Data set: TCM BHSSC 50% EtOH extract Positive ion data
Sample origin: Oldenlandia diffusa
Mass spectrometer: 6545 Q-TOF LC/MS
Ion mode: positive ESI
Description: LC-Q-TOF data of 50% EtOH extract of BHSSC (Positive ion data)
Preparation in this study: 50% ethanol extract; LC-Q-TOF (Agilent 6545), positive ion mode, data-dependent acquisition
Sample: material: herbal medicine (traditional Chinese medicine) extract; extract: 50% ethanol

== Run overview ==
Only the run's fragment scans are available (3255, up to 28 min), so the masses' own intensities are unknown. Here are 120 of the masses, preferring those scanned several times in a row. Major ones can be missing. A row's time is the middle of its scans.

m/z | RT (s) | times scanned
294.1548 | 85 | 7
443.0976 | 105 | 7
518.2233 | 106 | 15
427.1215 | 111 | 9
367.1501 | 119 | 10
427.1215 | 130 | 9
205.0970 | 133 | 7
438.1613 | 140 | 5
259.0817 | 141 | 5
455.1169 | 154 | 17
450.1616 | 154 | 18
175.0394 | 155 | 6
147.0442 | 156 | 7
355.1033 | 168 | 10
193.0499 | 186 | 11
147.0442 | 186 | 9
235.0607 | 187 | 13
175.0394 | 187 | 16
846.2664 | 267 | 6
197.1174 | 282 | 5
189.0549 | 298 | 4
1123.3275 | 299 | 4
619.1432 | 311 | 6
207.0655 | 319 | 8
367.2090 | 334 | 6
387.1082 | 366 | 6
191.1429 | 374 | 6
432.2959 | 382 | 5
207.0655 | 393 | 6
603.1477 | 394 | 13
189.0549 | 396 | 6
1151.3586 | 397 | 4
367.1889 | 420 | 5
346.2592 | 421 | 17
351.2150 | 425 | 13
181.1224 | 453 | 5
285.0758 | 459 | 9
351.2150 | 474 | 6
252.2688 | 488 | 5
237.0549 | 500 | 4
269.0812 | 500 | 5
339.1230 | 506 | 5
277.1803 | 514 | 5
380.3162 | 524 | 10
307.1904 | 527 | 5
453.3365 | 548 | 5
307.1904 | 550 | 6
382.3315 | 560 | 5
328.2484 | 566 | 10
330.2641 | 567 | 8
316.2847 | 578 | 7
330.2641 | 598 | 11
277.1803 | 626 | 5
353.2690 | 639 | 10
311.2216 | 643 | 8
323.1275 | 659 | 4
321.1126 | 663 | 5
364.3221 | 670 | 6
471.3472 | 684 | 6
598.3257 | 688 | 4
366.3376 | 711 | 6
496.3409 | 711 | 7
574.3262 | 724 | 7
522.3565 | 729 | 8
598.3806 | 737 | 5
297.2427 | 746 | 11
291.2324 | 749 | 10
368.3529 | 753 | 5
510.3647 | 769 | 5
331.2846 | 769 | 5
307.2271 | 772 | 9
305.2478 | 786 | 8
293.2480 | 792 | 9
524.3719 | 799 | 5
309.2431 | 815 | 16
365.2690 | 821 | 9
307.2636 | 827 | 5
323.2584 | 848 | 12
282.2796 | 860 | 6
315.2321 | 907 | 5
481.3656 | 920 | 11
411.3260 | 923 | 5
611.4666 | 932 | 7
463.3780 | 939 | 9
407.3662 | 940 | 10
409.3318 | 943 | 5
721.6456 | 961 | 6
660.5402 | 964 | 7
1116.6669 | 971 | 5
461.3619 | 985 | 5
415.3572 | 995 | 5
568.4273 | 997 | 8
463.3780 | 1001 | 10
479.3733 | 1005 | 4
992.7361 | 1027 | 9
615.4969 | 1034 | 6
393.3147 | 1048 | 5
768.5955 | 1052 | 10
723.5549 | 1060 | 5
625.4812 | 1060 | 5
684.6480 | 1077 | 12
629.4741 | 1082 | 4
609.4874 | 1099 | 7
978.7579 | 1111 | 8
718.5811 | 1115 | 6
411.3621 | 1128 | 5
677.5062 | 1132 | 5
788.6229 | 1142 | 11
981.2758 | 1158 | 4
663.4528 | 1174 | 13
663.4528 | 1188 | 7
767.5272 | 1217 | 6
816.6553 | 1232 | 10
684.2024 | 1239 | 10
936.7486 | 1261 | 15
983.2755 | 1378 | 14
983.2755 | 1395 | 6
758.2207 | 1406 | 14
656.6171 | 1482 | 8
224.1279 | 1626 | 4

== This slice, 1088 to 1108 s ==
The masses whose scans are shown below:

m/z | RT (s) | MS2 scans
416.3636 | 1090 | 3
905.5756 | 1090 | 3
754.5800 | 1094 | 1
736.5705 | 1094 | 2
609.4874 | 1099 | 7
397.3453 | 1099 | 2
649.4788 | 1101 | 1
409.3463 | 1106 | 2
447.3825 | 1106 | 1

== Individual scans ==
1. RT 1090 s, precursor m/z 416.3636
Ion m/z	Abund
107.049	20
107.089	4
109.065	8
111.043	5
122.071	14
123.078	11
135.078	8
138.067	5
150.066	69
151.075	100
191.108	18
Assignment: Small ions: 109.065 C7H9O+, 107.049 C7H7O+. Formula: undetermined. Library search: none.

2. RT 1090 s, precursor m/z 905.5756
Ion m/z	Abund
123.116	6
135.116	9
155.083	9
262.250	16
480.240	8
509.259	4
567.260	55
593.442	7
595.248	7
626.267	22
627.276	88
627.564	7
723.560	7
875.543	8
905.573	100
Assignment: Small ions: 135.116 C10H15+, 123.116 C9H15+. Formula: undetermined. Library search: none.

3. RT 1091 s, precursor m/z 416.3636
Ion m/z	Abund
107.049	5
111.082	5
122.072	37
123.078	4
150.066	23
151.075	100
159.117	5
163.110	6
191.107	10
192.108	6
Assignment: Small ions: 159.117 C12H15+, 107.049 C7H7O+. Formula: undetermined. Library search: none.

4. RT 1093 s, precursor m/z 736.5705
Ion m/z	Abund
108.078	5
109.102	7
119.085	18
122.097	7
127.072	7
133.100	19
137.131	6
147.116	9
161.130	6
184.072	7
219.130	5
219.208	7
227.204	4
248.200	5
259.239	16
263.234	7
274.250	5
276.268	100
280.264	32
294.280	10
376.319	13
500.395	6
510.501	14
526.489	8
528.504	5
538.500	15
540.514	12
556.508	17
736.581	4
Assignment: C43H78NO8+; most likely C43H77NO8 as [M+H]+. No structure assigned. Estimated probability 0.86. Likely class: Sphingolipids.
Peaks: 119.085 C9H11+; 147.116 C11H15+; 248.200 C16H26NO+; 276.268 C19H34N+; 376.319 C24H42NO2+; 500.395 C28H54NO6+; 510.501 C36H64N+; 540.514 C37H66NO+ (C6H12O7 lost); 556.508 C37H66NO2+ (C6H12O6 lost)

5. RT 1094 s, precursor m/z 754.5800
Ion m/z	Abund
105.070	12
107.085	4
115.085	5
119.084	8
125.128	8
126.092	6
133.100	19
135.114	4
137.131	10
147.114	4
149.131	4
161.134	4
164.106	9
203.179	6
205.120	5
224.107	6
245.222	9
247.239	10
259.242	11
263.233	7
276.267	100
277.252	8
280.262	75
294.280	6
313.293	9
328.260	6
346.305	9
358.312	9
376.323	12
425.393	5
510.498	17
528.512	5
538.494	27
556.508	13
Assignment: Small ions: 105.070 C8H9+. Formula: undetermined. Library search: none.

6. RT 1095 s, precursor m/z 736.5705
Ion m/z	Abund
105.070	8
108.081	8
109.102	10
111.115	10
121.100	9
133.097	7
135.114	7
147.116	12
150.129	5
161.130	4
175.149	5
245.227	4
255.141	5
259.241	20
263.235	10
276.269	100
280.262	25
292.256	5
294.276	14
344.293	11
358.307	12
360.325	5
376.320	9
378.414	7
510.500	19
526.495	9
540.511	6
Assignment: C43H78NO8+; most likely C43H77NO8 as [M+H]+. No structure assigned.

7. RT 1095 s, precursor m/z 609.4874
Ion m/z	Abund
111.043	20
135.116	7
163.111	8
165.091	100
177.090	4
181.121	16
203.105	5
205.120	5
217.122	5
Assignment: The ion is C40H65O4+. This scan alone may not settle the call. Estimated probability 0.90.
Peaks: 111.043 C6H7O2+; 135.116 C10H15+; 163.111 C11H15O+; 165.091 C10H13O2+; 177.090 C11H13O2+; 181.121 C11H17O2+; 203.105 C13H15O2+; 217.122 C14H17O2+

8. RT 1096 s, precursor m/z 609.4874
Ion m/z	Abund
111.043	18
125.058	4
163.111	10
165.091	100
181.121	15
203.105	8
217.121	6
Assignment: The ion is C40H65O4+. This scan alone may not settle the call. Estimated probability 0.90.
Peaks: 111.043 C6H7O2+; 125.058 C7H9O2+; 163.111 C11H15O+; 165.091 C10H13O2+; 181.121 C11H17O2+; 203.105 C13H15O2+; 217.121 C14H17O2+

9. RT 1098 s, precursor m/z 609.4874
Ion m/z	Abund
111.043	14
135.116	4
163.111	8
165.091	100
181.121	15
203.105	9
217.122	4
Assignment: The ion is C40H65O4+. Estimated probability 0.92.
Peaks: 111.043 C6H7O2+; 135.116 C10H15+; 163.111 C11H15O+; 165.091 C10H13O2+; 181.121 C11H17O2+; 203.105 C13H15O2+; 217.122 C14H17O2+

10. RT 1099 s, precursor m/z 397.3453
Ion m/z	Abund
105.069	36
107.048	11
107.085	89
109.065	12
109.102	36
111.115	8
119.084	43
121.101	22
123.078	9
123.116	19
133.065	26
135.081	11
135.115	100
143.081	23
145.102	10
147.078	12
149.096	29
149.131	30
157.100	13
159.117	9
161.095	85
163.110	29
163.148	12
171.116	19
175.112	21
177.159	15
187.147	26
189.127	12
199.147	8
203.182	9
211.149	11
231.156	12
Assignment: Small ions: 171.116 C13H15+, 163.148 C12H19+, 159.117 C12H15+, 157.100 C12H13+, 149.131 C11H17+, 149.096 C10H13O+, 145.102 C11H13+, 123.116 C9H15+, 109.065 C7H9O+, 107.085 C8H11+, 105.069 C8H9+. Formula: undetermined. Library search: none.

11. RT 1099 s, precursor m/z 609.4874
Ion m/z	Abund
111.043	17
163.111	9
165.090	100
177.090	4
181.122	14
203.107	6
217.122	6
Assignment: The ion is C40H65O4+. This scan alone may not settle the call. Estimated probability 0.90.
Peaks: 111.043 C6H7O2+; 163.111 C11H15O+; 165.090 C10H13O2+; 177.090 C11H13O2+; 181.122 C11H17O2+; 203.107 C13H15O2+; 217.122 C14H17O2+

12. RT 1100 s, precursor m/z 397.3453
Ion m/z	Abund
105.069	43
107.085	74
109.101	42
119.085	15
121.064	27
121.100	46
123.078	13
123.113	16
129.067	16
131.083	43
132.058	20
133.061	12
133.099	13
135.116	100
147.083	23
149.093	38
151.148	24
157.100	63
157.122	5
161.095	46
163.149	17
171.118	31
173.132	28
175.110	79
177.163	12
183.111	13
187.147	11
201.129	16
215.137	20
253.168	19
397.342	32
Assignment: Small ions: 173.132 C13H17+, 157.100 C12H13+, 151.148 C11H19+, 135.116 C10H15+, 119.085 C9H11+, 109.101 C8H13+, 107.085 C8H11+, 105.069 C8H9+. Formula: undetermined. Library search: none.

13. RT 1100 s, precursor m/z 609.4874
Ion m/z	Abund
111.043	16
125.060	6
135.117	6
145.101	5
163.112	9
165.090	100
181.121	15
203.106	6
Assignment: Tentative composition C40H65O4+. This scan alone may not settle the call. Estimated probability 0.90.
Peaks: 111.043 C6H7O2+; 125.060 C7H9O2+; 135.117 C10H15+; 145.101 C11H13+; 163.112 C11H15O+; 165.090 C10H13O2+; 181.121 C11H17O2+; 203.106 C13H15O2+

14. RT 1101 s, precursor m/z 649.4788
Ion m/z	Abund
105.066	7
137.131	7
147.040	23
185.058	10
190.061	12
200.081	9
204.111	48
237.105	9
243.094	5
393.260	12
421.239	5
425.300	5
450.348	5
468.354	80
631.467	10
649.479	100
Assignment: Tentative composition C40H66NaO5+. Estimated probability 0.66.
Peaks: 137.131 C10H17+; 147.040 C7H8NaO2+; 185.058 C12H9O2+; 190.061 C11H10O3+•; 200.081 C11H13NaO2+•; 393.260 C21H38NaO5+; 425.300 C26H42NaO3+; 468.354 C29H49NaO3+•; 631.467 C40H64NaO4+ (H2O lost); 649.479 C40H66NaO5+ precursor

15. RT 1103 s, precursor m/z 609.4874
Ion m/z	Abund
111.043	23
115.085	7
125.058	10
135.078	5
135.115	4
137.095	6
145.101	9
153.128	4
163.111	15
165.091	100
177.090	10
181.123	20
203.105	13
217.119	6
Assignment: Tentative composition C40H65O4+. Estimated probability 0.81.
Peaks: 111.043 C6H7O2+; 145.101 C11H13+; 153.128 C10H17O+; 163.111 C11H15O+; 165.091 C10H13O2+; 177.090 C11H13O2+; 203.105 C13H15O2+

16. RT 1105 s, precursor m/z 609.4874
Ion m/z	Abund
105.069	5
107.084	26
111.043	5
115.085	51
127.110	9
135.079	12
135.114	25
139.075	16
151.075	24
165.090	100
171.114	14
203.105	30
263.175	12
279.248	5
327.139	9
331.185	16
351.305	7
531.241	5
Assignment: Tentative composition C40H65O4+. This scan alone may not settle the call. Some main peaks are unassigned, so the spectrum may be mixed.

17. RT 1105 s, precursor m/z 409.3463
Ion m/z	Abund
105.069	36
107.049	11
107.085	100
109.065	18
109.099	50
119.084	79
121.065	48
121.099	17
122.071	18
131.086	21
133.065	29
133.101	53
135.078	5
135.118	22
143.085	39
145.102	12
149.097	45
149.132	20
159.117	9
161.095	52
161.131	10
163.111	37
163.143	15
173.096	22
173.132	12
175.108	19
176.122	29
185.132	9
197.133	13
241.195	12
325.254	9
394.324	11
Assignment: Tentative composition C29H45O+. Estimated probability 0.82.
Peaks: 105.069 C8H9+; 107.049 C7H7O+; 107.085 C8H11+; 109.065 C7H9O+; 121.065 C8H9O+; 131.086 C10H11+; 133.065 C9H9O+; 143.085 C11H11+; 145.102 C11H13+; 149.132 C11H17+; 159.117 C12H15+; 161.095 C11H13O+; 161.131 C12H17+; 163.111 C11H15O+; 173.096 C12H13O+; 173.132 C13H17+; 185.132 C14H17+; 241.195 C18H25+ (C11H20O lost)

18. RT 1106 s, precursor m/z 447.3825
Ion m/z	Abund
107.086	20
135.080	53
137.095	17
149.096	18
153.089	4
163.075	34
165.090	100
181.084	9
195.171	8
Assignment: C29H51O3+; most likely C29H50O3 as [M+H]+. No structure assigned. Estimated probability 0.84. Likely class: Prenol lipids.
Chance of each structure for C29H50O3 [M+H]+: Tocopherylquinone, CC1=C(C)C(=O)C(CCC(C)(O)CCCC(C)CCCC(C)CCCC(C)C)=C(C)C1=O, p=0.50; CC1=C(C)C(=O)C2(CCC(C)CCCC(C)CCCC(C)CCCC(C)C)OC2(C)C1=O, p=0.06; CC1=C(C)C2=C(CCC(C)(CCCC(C)CCCC(C)CCCC(C)C)O2)C(C)(O)C1=O, p=0.06; Cc1c(O)c(C)c2c(c1CO)OC(C)(CCCC(C)CCCC(C)CCCC(C)C)CC2, p=0.05; CC1=C(C)C(C)(O)C(=O)C2=C1OC(C)(CCCC(C)CCCC(C)CCCC(C)C)CC2, p=0.04; none of these, p=0.29
Peaks: 107.086 C8H11+; 135.080 C9H11O+; 149.096 C10H13O+; 163.075 C10H11O2+; 165.090 C10H13O2+; 181.084 C10H13O3+

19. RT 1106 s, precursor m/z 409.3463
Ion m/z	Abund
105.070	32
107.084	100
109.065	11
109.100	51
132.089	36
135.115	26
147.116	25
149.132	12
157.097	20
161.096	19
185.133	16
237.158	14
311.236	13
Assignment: Tentative composition C29H45O+. This scan alone may not settle the call. Some main peaks are unassigned, so the spectrum may be mixed.

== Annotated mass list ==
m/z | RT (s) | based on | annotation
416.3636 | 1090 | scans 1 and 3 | unassigned
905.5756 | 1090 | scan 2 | unassigned
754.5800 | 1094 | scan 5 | unassigned
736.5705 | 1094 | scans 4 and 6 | probably C43H77NO8 [M+H]+
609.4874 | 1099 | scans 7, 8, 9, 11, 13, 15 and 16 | probably C40H65O4+
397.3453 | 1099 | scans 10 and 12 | unassigned
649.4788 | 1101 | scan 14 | tentatively C40H66NaO5+
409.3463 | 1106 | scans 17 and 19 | tentatively C29H45O+
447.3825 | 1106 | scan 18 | probably C29H50O3 [M+H]+